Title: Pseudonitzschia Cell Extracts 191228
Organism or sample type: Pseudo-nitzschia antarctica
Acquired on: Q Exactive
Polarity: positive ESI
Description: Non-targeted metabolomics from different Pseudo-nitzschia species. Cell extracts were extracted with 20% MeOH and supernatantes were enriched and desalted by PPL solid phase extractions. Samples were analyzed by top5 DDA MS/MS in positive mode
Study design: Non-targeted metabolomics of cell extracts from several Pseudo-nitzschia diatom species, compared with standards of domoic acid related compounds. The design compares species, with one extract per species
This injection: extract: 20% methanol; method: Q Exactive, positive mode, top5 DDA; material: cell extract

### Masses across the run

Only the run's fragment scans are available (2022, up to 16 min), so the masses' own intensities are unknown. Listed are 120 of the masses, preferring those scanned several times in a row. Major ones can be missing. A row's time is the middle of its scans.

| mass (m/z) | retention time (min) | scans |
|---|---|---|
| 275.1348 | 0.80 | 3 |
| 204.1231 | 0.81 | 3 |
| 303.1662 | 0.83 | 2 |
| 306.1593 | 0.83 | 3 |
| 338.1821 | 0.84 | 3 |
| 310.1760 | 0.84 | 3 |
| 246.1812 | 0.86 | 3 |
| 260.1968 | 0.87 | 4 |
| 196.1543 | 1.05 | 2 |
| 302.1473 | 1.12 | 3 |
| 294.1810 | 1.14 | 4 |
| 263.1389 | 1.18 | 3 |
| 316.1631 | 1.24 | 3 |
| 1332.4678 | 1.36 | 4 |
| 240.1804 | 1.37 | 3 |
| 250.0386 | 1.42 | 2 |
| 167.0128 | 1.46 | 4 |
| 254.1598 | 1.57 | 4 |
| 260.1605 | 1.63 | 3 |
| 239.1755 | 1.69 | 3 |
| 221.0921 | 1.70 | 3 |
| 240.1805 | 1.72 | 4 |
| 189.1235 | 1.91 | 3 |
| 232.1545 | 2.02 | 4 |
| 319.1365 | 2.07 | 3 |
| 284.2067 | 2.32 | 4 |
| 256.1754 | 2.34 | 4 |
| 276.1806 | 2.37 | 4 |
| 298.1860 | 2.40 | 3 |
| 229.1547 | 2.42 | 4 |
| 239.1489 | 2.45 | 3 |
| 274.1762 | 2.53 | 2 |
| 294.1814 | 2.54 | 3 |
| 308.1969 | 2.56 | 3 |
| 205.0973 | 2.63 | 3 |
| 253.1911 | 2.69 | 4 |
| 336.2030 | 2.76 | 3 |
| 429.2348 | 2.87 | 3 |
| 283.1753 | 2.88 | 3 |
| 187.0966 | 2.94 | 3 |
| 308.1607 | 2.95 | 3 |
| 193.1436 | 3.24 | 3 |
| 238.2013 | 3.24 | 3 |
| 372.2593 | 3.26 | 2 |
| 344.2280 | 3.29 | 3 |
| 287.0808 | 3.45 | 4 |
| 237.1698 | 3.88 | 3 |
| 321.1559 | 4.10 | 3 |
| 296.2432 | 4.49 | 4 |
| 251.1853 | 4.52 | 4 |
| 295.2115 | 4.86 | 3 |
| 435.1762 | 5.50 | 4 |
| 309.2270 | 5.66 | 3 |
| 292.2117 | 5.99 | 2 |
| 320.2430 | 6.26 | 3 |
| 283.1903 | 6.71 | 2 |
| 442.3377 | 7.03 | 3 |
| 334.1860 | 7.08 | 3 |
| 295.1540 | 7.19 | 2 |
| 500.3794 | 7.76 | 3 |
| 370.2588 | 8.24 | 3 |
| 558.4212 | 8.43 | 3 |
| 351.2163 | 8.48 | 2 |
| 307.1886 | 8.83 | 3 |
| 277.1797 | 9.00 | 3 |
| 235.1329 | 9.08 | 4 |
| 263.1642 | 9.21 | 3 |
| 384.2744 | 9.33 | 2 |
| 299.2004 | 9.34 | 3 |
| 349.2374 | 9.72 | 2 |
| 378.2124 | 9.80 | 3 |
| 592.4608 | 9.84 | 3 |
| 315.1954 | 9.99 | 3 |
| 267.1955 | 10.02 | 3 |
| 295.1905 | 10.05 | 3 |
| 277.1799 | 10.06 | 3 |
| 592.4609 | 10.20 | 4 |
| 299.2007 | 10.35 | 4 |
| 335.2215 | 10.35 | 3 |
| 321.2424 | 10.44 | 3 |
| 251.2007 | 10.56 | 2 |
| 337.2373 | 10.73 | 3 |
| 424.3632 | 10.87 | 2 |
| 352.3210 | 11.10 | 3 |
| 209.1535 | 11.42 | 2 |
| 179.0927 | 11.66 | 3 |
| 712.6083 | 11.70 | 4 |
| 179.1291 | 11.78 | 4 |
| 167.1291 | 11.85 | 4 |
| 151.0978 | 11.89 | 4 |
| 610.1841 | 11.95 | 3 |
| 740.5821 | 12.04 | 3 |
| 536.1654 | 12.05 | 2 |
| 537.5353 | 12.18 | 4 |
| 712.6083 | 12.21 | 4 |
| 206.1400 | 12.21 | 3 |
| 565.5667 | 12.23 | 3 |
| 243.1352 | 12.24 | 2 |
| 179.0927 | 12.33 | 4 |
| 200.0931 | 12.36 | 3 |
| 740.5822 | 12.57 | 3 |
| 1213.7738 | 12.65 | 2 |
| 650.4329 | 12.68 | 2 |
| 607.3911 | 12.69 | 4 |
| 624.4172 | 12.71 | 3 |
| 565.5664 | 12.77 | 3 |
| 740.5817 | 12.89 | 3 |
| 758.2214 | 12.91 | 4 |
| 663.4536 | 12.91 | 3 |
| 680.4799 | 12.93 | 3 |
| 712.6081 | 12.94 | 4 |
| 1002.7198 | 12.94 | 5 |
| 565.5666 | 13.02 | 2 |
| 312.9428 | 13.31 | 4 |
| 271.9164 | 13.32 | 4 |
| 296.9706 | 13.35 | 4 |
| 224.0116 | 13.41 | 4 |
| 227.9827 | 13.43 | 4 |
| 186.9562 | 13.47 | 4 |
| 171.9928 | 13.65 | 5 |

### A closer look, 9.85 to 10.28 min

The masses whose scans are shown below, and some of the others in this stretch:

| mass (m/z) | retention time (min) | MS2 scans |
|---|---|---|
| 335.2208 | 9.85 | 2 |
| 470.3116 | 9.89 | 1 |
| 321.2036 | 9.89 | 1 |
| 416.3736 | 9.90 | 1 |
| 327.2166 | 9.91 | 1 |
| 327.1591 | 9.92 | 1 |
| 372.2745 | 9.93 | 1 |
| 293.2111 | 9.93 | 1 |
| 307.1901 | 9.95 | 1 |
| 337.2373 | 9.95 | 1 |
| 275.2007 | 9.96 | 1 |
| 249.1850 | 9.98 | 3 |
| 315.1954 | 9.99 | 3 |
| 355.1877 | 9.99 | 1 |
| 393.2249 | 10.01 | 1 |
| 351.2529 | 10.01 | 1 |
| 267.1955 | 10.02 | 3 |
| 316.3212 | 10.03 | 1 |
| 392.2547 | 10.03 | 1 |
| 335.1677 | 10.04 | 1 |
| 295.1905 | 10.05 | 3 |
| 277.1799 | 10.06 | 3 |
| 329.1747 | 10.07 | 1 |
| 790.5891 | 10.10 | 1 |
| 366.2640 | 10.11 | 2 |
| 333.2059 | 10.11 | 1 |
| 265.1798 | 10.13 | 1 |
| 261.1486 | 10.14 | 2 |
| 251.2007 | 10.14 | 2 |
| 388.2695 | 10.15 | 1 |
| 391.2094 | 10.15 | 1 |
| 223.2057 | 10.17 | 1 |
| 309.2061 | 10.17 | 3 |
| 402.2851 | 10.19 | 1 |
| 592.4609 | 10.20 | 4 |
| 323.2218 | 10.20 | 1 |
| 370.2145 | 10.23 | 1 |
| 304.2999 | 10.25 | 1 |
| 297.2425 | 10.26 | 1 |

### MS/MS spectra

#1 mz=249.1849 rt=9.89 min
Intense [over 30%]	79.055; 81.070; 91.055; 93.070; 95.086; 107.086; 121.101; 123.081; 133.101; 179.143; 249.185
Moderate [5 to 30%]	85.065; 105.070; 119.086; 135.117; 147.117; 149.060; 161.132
Composition C16H25O2+; not identified further. (p = 1.00).
Peaks:
  m/z 79.055 C6H7+
  m/z 81.070 C6H9+
  m/z 85.065 C5H9O+
  m/z 91.055 C7H7+
  m/z 93.070 C7H9+
  m/z 95.086 C7H11+
  m/z 105.070 C8H9+
  m/z 107.086 C8H11+
  m/z 119.086 C9H11+
  m/z 121.101 C9H13+
  m/z 123.081 C8H11O+
  m/z 133.101 C10H13+
  m/z 135.117 C10H15+
  m/z 147.117 C11H15+
  m/z 149.060 C9H9O2+
  m/z 161.132 C12H17+ (loss of C4H8O2)
  m/z 179.143 C12H19O+ (loss of C4H6O)
  m/z 249.185 C16H25O2+ (precursor)

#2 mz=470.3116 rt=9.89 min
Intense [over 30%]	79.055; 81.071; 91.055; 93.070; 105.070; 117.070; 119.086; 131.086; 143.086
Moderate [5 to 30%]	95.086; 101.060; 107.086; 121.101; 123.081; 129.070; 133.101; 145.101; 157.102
A weak lead: MG 22:5;O3, C25H40O7, [M+NH4]+. (p = 0.53).
Peaks:
  m/z 79.055 C6H7+
  m/z 81.071 C6H9+
  m/z 91.055 C7H7+
  m/z 93.070 C7H9+
  m/z 95.086 C7H11+
  m/z 101.060 C5H9O2+
  m/z 105.070 C8H9+
  m/z 107.086 C8H11+
  m/z 117.070 C9H9+
  m/z 119.086 C9H11+
  m/z 121.101 C9H13+
  m/z 123.081 C8H11O+
  m/z 129.070 C10H9+
  m/z 131.086 C10H11+
  m/z 133.101 C10H13+
  m/z 143.086 C11H11+
  m/z 145.101 C11H13+
  m/z 157.102 C12H13+

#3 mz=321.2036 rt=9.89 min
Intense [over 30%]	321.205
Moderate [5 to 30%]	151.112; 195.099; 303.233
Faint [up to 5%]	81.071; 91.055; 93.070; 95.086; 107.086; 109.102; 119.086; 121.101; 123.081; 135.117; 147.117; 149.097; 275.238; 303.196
Best ion formula, uncertain: C17H30NaO4+. (p = 0.59).
Peaks:
  m/z 81.071 C6H9+
  m/z 91.055 C7H7+
  m/z 93.070 C7H9+
  m/z 95.086 C7H11+
  m/z 107.086 C8H11+
  m/z 109.102 C8H13+
  m/z 119.086 C9H11+
  m/z 121.101 C9H13+
  m/z 123.081 C8H11O+
  m/z 135.117 C10H15+
  m/z 147.117 C11H15+
  m/z 149.097 C10H13O+
  m/z 151.112 C10H15O+
  m/z 195.099 C9H16NaO3+
  m/z 321.205 C17H30NaO4+ (precursor)

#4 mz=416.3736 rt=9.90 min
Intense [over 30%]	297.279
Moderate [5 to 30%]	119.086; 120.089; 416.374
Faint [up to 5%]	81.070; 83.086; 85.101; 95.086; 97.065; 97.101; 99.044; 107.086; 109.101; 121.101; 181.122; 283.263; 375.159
Composition C24H50NO4+; not identified further. (p = 0.98).
Peaks:
  m/z 119.086 C9H11+
  m/z 297.279 C19H37O2+
  m/z 416.374 C24H50NO4+ (precursor)

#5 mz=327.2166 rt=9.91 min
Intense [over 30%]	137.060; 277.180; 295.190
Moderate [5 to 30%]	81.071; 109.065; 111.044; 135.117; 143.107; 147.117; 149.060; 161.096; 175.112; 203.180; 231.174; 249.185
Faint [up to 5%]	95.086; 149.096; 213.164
Composition C18H31O5+; not identified further. (p = 0.98).
Peaks:
  m/z 81.071 C6H9+
  m/z 95.086 C7H11+
  m/z 109.065 C7H9O+
  m/z 111.044 C6H7O2+
  m/z 135.117 C10H15+
  m/z 137.060 C8H9O2+
  m/z 143.107 C8H15O2+
  m/z 147.117 C11H15+
  m/z 149.060 C9H9O2+
  m/z 149.096 C10H13O+
  m/z 161.096 C11H13O+
  m/z 175.112 C12H15O+
  m/z 203.180 C15H23+
  m/z 213.164 C16H21+
  m/z 231.174 C16H23O+
  m/z 249.185 C16H25O2+ (loss of C2H6O3)
  m/z 277.180 C17H25O3+
  m/z 295.190 C17H27O4+ (loss of CH4O)

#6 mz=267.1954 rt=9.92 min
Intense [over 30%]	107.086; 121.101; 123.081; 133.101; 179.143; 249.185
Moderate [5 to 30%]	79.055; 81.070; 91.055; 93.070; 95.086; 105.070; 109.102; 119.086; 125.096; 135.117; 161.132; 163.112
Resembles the [M+H]+ spectrum of FA 18:3;O (m/z 295.2268); the precursor differs by -C2H4. So [M+H]+ of C16H26O3. The scaffold is a hypothesis.
Peaks:
  m/z 79.055 C6H7+
  m/z 81.070 C6H9+
  m/z 91.055 C7H7+
  m/z 93.070 C7H9+
  m/z 95.086 C7H11+
  m/z 105.070 C8H9+
  m/z 107.086 C8H11+
  m/z 109.102 C8H13+
  m/z 119.086 C9H11+
  m/z 121.101 C9H13+
  m/z 123.081 C8H11O+
  m/z 133.101 C10H13+
  m/z 135.117 C10H15+
  m/z 161.132 C12H17+
  m/z 163.112 C11H15O+
  m/z 179.143 C12H19O+ (loss of C4H8O2)
  m/z 249.185 C16H25O2+ (loss of H2O)

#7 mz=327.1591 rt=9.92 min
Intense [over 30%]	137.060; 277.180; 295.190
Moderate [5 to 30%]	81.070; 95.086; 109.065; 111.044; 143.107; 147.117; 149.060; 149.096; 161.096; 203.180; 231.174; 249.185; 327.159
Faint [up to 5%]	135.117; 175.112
Best ion formula, uncertain: C20H23O4+. Some main peaks are unassigned, so the spectrum may be mixed.

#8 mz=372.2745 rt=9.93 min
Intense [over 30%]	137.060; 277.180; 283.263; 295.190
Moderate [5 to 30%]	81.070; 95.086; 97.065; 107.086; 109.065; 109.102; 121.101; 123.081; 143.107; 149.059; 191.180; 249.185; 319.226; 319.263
Likely formula C20H34O5 ([M+NH4]+, ion C20H38NO5+). (p = 0.92).
Peaks:
  m/z 81.070 C6H9+
  m/z 95.086 C7H11+
  m/z 97.065 C6H9O+
  m/z 107.086 C8H11+
  m/z 109.065 C7H9O+
  m/z 109.102 C8H13+
  m/z 121.101 C9H13+
  m/z 123.081 C8H11O+
  m/z 137.060 C8H9O2+
  m/z 143.107 C8H15O2+
  m/z 149.059 C9H9O2+
  m/z 191.180 C14H23+
  m/z 277.180 C17H25O3+
  m/z 283.263 C18H35O2+ (loss of C2H3NO3)

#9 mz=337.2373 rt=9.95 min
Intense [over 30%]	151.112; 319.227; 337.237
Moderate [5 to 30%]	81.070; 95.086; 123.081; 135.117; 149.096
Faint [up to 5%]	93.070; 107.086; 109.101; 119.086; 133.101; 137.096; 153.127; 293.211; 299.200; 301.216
Comes out with scan 8, and the two masses fit one molecule, C20H34O5, as [M+NH4]+ there and [M+H-H2O]+ here. So this ion is probably C20H33O4+.
Peaks:
  m/z 81.070 C6H9+
  m/z 93.070 C7H9+
  m/z 95.086 C7H11+
  m/z 107.086 C8H11+
  m/z 109.101 C8H13+
  m/z 119.086 C9H11+
  m/z 123.081 C8H11O+
  m/z 133.101 C10H13+
  m/z 135.117 C10H15+
  m/z 137.096 C9H13O+
  m/z 149.096 C10H13O+
  m/z 151.112 C10H15O+
  m/z 153.127 C10H17O+
  m/z 293.211 C18H29O3+ (loss of C2H4O)
  m/z 319.227 C20H31O3+ (loss of H2O)
  m/z 337.237 C20H33O4+ (precursor)

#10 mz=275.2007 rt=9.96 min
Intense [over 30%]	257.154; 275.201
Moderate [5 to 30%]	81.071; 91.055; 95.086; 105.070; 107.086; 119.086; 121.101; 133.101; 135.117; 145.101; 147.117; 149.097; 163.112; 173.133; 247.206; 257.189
Composition C18H27O2+; not identified further. (p = 1.00).
Peaks:
  m/z 81.071 C6H9+
  m/z 91.055 C7H7+
  m/z 95.086 C7H11+
  m/z 105.070 C8H9+
  m/z 107.086 C8H11+
  m/z 119.086 C9H11+
  m/z 121.101 C9H13+
  m/z 133.101 C10H13+
  m/z 135.117 C10H15+
  m/z 145.101 C11H13+
  m/z 147.117 C11H15+
  m/z 149.097 C10H13O+
  m/z 163.112 C11H15O+
  m/z 173.133 C13H17+
  m/z 247.206 C17H27O+ (loss of CO)
  m/z 275.201 C18H27O2+ (precursor)

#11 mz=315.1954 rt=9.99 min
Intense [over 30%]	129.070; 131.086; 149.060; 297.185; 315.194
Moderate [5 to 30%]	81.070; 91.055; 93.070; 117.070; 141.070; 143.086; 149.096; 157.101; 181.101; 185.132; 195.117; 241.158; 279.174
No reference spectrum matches. No confident formula. Mass differences fit H2O to 297.185, 2 H2O to 279.174. Small ions: 157.101 C12H13+, 149.096 C10H13O+, 143.086 C11H11+, 141.070 C11H9+, 131.086 C10H11+, 129.070 C10H9+, 117.070 C9H9+, 93.070 C7H9+, 91.055 C7H7+, 81.070 C6H9+.

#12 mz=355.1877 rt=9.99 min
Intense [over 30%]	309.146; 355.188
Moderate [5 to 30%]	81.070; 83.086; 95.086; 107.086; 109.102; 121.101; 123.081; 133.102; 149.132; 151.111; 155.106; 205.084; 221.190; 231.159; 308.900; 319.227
Likely formula C20H28O4 ([M+Na]+, ion C20H28NaO4+). (p = 0.73).
Peaks:
  m/z 81.070 C6H9+
  m/z 83.086 C6H11+
  m/z 95.086 C7H11+
  m/z 107.086 C8H11+
  m/z 109.102 C8H13+
  m/z 121.101 C9H13+
  m/z 123.081 C8H11O+
  m/z 133.102 C10H13+
  m/z 149.132 C11H17+
  m/z 151.111 C10H15O+
  m/z 155.106 C9H15O2+
  m/z 205.084 C10H14NaO3+
  m/z 221.190 C15H25O+
  m/z 231.159 C12H23O4+
  m/z 355.188 C20H28NaO4+ (precursor)

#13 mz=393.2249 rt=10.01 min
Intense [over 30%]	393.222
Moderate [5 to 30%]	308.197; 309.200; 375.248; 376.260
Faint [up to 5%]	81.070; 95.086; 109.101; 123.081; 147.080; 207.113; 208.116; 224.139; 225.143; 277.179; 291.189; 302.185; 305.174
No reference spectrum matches. No confident formula. Small ions: 123.081 C8H11O+, 109.101 C8H13+.

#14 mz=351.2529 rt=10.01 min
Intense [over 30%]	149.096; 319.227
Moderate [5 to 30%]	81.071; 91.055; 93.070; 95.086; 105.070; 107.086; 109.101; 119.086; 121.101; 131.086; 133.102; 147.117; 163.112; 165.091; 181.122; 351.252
Likely formula C21H34O4 ([M+H]+, ion C21H35O4+). (p = 0.72).
Peaks:
  m/z 81.071 C6H9+
  m/z 91.055 C7H7+
  m/z 93.070 C7H9+
  m/z 95.086 C7H11+
  m/z 105.070 C8H9+
  m/z 107.086 C8H11+
  m/z 109.101 C8H13+
  m/z 119.086 C9H11+
  m/z 121.101 C9H13+
  m/z 131.086 C10H11+
  m/z 133.102 C10H13+
  m/z 147.117 C11H15+
  m/z 149.096 C10H13O+
  m/z 163.112 C11H15O+
  m/z 165.091 C10H13O2+
  m/z 181.122 C11H17O2+
  m/z 319.227 C20H31O3+ (loss of CH4O)
  m/z 351.252 C21H35O4+ (precursor)

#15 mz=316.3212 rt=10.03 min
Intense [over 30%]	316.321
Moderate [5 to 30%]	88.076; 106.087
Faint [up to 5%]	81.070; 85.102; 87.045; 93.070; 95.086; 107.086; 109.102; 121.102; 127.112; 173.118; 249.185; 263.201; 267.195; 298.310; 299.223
Composition C19H42NO2+; not identified further. (p = 1.00).
Peaks:
  m/z 81.070 C6H9+
  m/z 85.102 C6H13+
  m/z 93.070 C7H9+
  m/z 95.086 C7H11+
  m/z 107.086 C8H11+
  m/z 109.102 C8H13+
  m/z 121.102 C9H13+
  m/z 127.112 C8H15O+
  m/z 316.321 C19H42NO2+ (precursor)

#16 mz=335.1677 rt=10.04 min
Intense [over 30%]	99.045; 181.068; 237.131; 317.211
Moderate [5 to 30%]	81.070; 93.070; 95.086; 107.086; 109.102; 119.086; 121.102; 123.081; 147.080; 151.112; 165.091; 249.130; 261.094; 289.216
Best ion formula, uncertain: C19H27O3S+. (p = 0.69).
Peaks:
  m/z 81.070 C6H9+
  m/z 93.070 C7H9+
  m/z 95.086 C7H11+
  m/z 99.045 C5H7O2+
  m/z 107.086 C8H11+
  m/z 109.102 C8H13+
  m/z 119.086 C9H11+
  m/z 121.102 C9H13+
  m/z 123.081 C8H11O+
  m/z 147.080 C10H11O+
  m/z 151.112 C10H15O+
  m/z 165.091 C10H13O2+
  m/z 181.068 C10H13OS+
  m/z 237.131 C14H21OS+ (loss of C5H6O2)
  m/z 261.094 C15H17O2S+ (loss of C4H10O)

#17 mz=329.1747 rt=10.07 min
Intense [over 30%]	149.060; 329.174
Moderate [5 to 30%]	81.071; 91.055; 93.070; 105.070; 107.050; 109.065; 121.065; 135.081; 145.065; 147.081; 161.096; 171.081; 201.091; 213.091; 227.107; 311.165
Composition C20H25O4+; not identified further. (p = 1.00).
Peaks:
  m/z 81.071 C6H9+
  m/z 91.055 C7H7+
  m/z 93.070 C7H9+
  m/z 105.070 C8H9+
  m/z 107.050 C7H7O+
  m/z 109.065 C7H9O+
  m/z 121.065 C8H9O+
  m/z 135.081 C9H11O+
  m/z 145.065 C10H9O+
  m/z 147.081 C10H11O+
  m/z 149.060 C9H9O2+
  m/z 161.096 C11H13O+
  m/z 171.081 C12H11O+
  m/z 201.091 C13H13O2+
  m/z 213.091 C14H13O2+
  m/z 227.107 C15H15O2+
  m/z 311.165 C20H23O3+ (loss of H2O)
  m/z 329.174 C20H25O4+ (precursor)

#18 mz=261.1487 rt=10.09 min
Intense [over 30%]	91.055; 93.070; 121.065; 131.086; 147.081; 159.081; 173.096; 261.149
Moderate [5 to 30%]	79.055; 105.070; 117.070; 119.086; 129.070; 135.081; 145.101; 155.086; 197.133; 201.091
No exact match. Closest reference: a known compound, CCCCC=CC=CC1=C(C=CCCCCC(=O)O)CCC1=O ([M+H]+ 317.2111), shifted by -56.0626 (-C4H8). Ion C16H21O3+, neutral C16H20O3. The link is tentative.
Peaks:
  m/z 79.055 C6H7+
  m/z 91.055 C7H7+
  m/z 93.070 C7H9+
  m/z 105.070 C8H9+
  m/z 117.070 C9H9+
  m/z 119.086 C9H11+
  m/z 121.065 C8H9O+
  m/z 129.070 C10H9+
  m/z 131.086 C10H11+
  m/z 135.081 C9H11O+
  m/z 145.101 C11H13+
  m/z 147.081 C10H11O+
  m/z 155.086 C12H11+
  m/z 159.081 C11H11O+
  m/z 173.096 C12H13O+ (loss of C4H8O2)
  m/z 197.133 C15H17+ (loss of CH2O2 + H2O)
  m/z 261.149 C16H21O3+ (precursor)

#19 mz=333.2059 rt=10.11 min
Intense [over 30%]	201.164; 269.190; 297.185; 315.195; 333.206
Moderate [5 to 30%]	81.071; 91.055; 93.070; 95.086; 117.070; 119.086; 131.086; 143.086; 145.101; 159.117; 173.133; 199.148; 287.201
Composition C20H29O4+; not identified further. (p = 1.00).
Peaks:
  m/z 81.071 C6H9+
  m/z 91.055 C7H7+
  m/z 93.070 C7H9+
  m/z 95.086 C7H11+
  m/z 117.070 C9H9+
  m/z 119.086 C9H11+
  m/z 131.086 C10H11+
  m/z 143.086 C11H11+
  m/z 145.101 C11H13+
  m/z 159.117 C12H15+
  m/z 173.133 C13H17+
  m/z 199.148 C15H19+
  m/z 201.164 C15H21+
  m/z 269.190 C19H25O+ (loss of CH2O2 + H2O)
  m/z 287.201 C19H27O2+ (loss of CH2O2)
  m/z 297.185 C20H25O2+ (loss of 2 H2O)
  m/z 315.195 C20H27O3+ (loss of H2O)
  m/z 333.206 C20H29O4+ (precursor)

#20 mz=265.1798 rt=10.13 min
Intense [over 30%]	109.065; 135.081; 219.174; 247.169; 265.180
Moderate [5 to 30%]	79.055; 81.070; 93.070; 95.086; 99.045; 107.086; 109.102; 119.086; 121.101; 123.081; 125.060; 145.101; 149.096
Composition C16H25O3+; not identified further. (p = 0.99).
Peaks:
  m/z 79.055 C6H7+
  m/z 81.070 C6H9+
  m/z 93.070 C7H9+
  m/z 95.086 C7H11+
  m/z 99.045 C5H7O2+
  m/z 107.086 C8H11+
  m/z 109.065 C7H9O+
  m/z 109.102 C8H13+
  m/z 119.086 C9H11+
  m/z 121.101 C9H13+
  m/z 123.081 C8H11O+
  m/z 125.060 C7H9O2+
  m/z 135.081 C9H11O+
  m/z 145.101 C11H13+
  m/z 149.096 C10H13O+
  m/z 219.174 C15H23O+ (loss of CH2O2)
  m/z 247.169 C16H23O2+ (loss of H2O)
  m/z 265.180 C16H25O3+ (precursor)

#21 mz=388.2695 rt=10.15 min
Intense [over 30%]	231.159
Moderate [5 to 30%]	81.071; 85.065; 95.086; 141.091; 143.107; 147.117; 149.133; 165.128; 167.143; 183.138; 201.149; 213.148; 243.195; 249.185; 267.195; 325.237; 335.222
Likely formula C20H34O6 ([M+NH4]+, ion C20H38NO6+). (p = 0.77).
Peaks:
  m/z 81.071 C6H9+
  m/z 85.065 C5H9O+
  m/z 95.086 C7H11+
  m/z 141.091 C8H13O2+
  m/z 143.107 C8H15O2+
  m/z 147.117 C11H15+
  m/z 149.133 C11H17+
  m/z 165.128 C11H17O+
  m/z 167.143 C11H19O+
  m/z 183.138 C11H19O2+
  m/z 201.149 C11H21O3+
  m/z 213.148 C12H21O3+
  m/z 231.159 C12H23O4+
  m/z 243.195 C14H27O3+
  m/z 267.195 C16H27O3+
  m/z 325.237 C19H33O4+ (loss of CH5NO2)
  m/z 335.222 C20H31O4+ (loss of 2 H2O + NH3)

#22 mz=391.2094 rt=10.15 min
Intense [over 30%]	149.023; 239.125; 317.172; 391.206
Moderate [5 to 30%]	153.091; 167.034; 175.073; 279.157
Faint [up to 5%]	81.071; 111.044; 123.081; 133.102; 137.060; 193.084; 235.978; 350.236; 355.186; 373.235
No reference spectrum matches. Formula candidates: C20H32NaO6+ 0.14.

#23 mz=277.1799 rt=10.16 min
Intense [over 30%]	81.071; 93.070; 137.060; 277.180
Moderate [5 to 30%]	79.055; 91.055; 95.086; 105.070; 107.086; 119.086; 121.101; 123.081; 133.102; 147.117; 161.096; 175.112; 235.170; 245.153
Composition C17H25O3+; not identified further. (p = 0.99).
Peaks:
  m/z 79.055 C6H7+
  m/z 81.071 C6H9+
  m/z 91.055 C7H7+
  m/z 93.070 C7H9+
  m/z 95.086 C7H11+
  m/z 105.070 C8H9+
  m/z 107.086 C8H11+
  m/z 119.086 C9H11+
  m/z 121.101 C9H13+
  m/z 123.081 C8H11O+
  m/z 133.102 C10H13+
  m/z 137.060 C8H9O2+
  m/z 147.117 C11H15+
  m/z 161.096 C11H13O+
  m/z 175.112 C12H15O+
  m/z 235.170 C15H23O2+ (loss of C2H2O)
  m/z 277.180 C17H25O3+ (precursor)

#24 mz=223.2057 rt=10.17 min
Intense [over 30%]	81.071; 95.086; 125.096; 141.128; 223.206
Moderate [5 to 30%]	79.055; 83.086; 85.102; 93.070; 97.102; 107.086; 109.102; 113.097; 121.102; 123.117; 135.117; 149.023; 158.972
Composition C15H27O+; not identified further. (p = 1.00).
Peaks:
  m/z 79.055 C6H7+
  m/z 81.071 C6H9+
  m/z 83.086 C6H11+
  m/z 85.102 C6H13+
  m/z 93.070 C7H9+
  m/z 95.086 C7H11+
  m/z 97.102 C7H13+
  m/z 107.086 C8H11+
  m/z 109.102 C8H13+
  m/z 113.097 C7H13O+
  m/z 121.102 C9H13+
  m/z 123.117 C9H15+
  m/z 125.096 C8H13O+ (loss of C7H14)
  m/z 135.117 C10H15+ (loss of C5H12O)
  m/z 141.128 C9H17O+ (loss of C6H10)
  m/z 223.206 C15H27O+ (precursor)

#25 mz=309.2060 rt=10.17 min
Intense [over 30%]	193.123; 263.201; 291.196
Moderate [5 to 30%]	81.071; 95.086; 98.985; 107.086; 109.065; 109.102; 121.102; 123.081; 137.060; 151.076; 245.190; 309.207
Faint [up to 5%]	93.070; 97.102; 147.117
Composition C18H29O4+; not identified further. (p = 0.99).
Peaks:
  m/z 81.071 C6H9+
  m/z 93.070 C7H9+
  m/z 95.086 C7H11+
  m/z 97.102 C7H13+
  m/z 107.086 C8H11+
  m/z 109.065 C7H9O+
  m/z 109.102 C8H13+
  m/z 121.102 C9H13+
  m/z 123.081 C8H11O+
  m/z 137.060 C8H9O2+
  m/z 147.117 C11H15+
  m/z 151.076 C9H11O2+
  m/z 193.123 C12H17O2+
  m/z 263.201 C17H27O2+ (loss of CH2O2)
  m/z 291.196 C18H27O3+ (loss of H2O)
  m/z 309.207 C18H29O4+ (precursor)

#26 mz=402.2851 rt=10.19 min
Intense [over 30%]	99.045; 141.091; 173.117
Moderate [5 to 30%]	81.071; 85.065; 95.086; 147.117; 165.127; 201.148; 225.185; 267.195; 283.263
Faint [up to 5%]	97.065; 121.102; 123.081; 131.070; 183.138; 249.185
Best ion formula, uncertain: C21H40NO6+. (p = 0.86).
Peaks:
  m/z 81.071 C6H9+
  m/z 85.065 C5H9O+
  m/z 95.086 C7H11+
  m/z 99.045 C5H7O2+
  m/z 123.081 C8H11O+
  m/z 141.091 C8H13O2+
  m/z 147.117 C11H15+
  m/z 165.127 C11H17O+
  m/z 173.117 C9H17O3+
  m/z 183.138 C11H19O2+
  m/z 201.148 C11H21O3+
  m/z 225.185 C14H25O2+
  m/z 267.195 C16H27O3+
  m/z 283.263 C18H35O2+

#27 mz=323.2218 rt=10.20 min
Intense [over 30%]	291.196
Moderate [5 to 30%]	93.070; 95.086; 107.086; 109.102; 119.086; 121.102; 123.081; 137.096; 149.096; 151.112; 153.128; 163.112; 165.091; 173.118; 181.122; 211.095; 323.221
A weak lead: FA 18:4;O2 methyl ester, C19H30O4, [M+H]+. (p = 0.55).
Peaks:
  m/z 93.070 C7H9+
  m/z 95.086 C7H11+
  m/z 107.086 C8H11+
  m/z 109.102 C8H13+
  m/z 119.086 C9H11+
  m/z 121.102 C9H13+
  m/z 123.081 C8H11O+
  m/z 137.096 C9H13O+
  m/z 149.096 C10H13O+
  m/z 151.112 C10H15O+
  m/z 153.128 C10H17O+
  m/z 163.112 C11H15O+
  m/z 165.091 C10H13O2+
  m/z 173.118 C9H17O3+
  m/z 181.122 C11H17O2+
  m/z 291.196 C18H27O3+ (loss of CH4O)
  m/z 323.221 C19H31O4+ (precursor)

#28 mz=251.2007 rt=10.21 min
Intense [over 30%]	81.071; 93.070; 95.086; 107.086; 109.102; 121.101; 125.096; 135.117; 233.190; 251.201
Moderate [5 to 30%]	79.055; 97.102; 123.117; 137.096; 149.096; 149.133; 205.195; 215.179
Composition C16H27O2+; not identified further. (p = 1.00).
Peaks:
  m/z 79.055 C6H7+
  m/z 81.071 C6H9+
  m/z 93.070 C7H9+
  m/z 95.086 C7H11+
  m/z 97.102 C7H13+
  m/z 107.086 C8H11+
  m/z 109.102 C8H13+
  m/z 121.101 C9H13+
  m/z 123.117 C9H15+
  m/z 125.096 C8H13O+
  m/z 135.117 C10H15+
  m/z 137.096 C9H13O+
  m/z 149.096 C10H13O+
  m/z 149.133 C11H17+
  m/z 205.195 C15H25+ (loss of CH2O2)
  m/z 215.179 C16H23+ (loss of 2 H2O)
  m/z 233.190 C16H25O+ (loss of H2O)
  m/z 251.201 C16H27O2+ (precursor)

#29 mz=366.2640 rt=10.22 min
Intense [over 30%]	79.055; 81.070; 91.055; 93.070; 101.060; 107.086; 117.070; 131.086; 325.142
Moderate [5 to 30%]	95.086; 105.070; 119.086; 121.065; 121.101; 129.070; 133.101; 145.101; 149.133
Likely formula C21H32O4 ([M+NH4]+, ion C21H36NO4+). (p = 0.94).
Peaks:
  m/z 79.055 C6H7+
  m/z 81.070 C6H9+
  m/z 91.055 C7H7+
  m/z 93.070 C7H9+
  m/z 95.086 C7H11+
  m/z 101.060 C5H9O2+
  m/z 105.070 C8H9+
  m/z 107.086 C8H11+
  m/z 117.070 C9H9+
  m/z 119.086 C9H11+
  m/z 121.065 C8H9O+
  m/z 121.101 C9H13+
  m/z 129.070 C10H9+
  m/z 131.086 C10H11+
  m/z 133.101 C10H13+
  m/z 145.101 C11H13+
  m/z 149.133 C11H17+

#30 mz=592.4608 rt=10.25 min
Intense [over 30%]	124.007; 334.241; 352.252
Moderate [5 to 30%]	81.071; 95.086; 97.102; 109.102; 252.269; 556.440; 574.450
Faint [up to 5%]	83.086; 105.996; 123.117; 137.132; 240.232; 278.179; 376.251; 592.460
Likely formula C32H65NO6S ([M+H]+, ion C32H66NO6S+). (p = 0.94). Likely class: Fatty Acyls.
Possible structures for C32H65NO6S [M+H]+ (probability):
  CC(C)CCCCCCCCCCCC(O)C(CS(=O)(=O)O)NC(=O)C(O)CCCCCCCCCCC(C)C, p=0.23
  CCCCCCCCCCCCCCC(O)C(CS(=O)(=O)O)NC(=O)C(O)CCCCCCCCCCCCC, p=0.03
  something else, p=0.74
Peaks:
  m/z 81.071 C6H9+
  m/z 83.086 C6H11+
  m/z 95.086 C7H11+
  m/z 97.102 C7H13+
  m/z 109.102 C8H13+
  m/z 123.117 C9H15+
  m/z 124.007 C2H6NO3S+
  m/z 252.269 C17H34N+
  m/z 334.241 C17H36NO3S+
  m/z 352.252 C17H38NO4S+
  m/z 556.440 C32H62NO4S+ (loss of 2 H2O)
  m/z 574.450 C32H64NO5S+ (loss of H2O)
  m/z 592.460 C32H66NO6S+ (precursor)

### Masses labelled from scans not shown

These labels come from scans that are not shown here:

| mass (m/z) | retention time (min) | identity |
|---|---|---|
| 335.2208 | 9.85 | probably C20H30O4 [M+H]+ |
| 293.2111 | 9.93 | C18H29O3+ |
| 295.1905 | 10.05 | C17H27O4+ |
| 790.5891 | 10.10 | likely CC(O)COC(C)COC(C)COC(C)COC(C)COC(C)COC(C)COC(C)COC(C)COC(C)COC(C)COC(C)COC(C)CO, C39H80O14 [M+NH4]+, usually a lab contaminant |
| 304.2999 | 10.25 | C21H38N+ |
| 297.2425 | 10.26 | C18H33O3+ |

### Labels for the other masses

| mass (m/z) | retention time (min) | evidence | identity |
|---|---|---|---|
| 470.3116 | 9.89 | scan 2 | tentatively MG 22:5;O3, C25H40O7 [M+NH4]+ |
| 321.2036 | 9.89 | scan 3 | tentatively C17H30NaO4+ |
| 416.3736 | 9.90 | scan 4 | C24H50NO4+ |
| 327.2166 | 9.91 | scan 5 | C18H31O5+ |
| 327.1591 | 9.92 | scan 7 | tentatively C20H23O4+ (the spectrum may be mixed) |
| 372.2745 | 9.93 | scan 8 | probably C20H34O5 [M+NH4]+ |
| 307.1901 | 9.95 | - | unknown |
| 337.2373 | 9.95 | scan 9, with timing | probably [M+H-H2O]+ of the molecule that gives 372.2745 (C20H34O5) |
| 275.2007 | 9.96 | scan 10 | C18H27O2+ |
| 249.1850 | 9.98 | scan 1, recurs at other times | C16H25O2+ (perhaps background, or a peak's tail) |
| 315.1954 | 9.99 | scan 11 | unknown |
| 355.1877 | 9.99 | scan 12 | probably C20H28O4 [M+Na]+ |
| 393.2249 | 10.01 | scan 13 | unknown |
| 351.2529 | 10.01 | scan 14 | probably C21H34O4 [M+H]+ |
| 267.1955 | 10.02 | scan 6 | probably C16H26O3 [M+H]+ |
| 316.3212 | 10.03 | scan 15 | C19H42NO2+ |
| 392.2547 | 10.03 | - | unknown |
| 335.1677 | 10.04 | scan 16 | tentatively C19H27O3S+ |
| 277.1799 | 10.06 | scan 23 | C17H25O3+ |
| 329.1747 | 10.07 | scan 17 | C20H25O4+ |
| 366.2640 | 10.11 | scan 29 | probably C21H32O4 [M+NH4]+ |
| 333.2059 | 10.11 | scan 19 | C20H29O4+ |
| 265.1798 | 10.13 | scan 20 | C16H25O3+ |
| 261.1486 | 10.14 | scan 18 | probably C16H20O3 [M+H]+ |
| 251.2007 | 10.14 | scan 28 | C16H27O2+ |
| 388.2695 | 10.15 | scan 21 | probably C20H34O6 [M+NH4]+ |
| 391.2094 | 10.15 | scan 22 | unknown |
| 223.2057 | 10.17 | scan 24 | C15H27O+ |
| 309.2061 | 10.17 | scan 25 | C18H29O4+ |
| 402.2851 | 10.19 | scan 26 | tentatively C21H40NO6+ |
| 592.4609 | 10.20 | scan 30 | probably C32H65NO6S [M+H]+ |
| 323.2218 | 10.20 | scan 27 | tentatively FA 18:4;O2 methyl ester, C19H30O4 [M+H]+ |
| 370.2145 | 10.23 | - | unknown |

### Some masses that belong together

- At 9.93 min, 2 masses probably come from one molecule, C20H34O5: 372.2745 [M+NH4]+ and 337.2373 [M+H-H2O]+.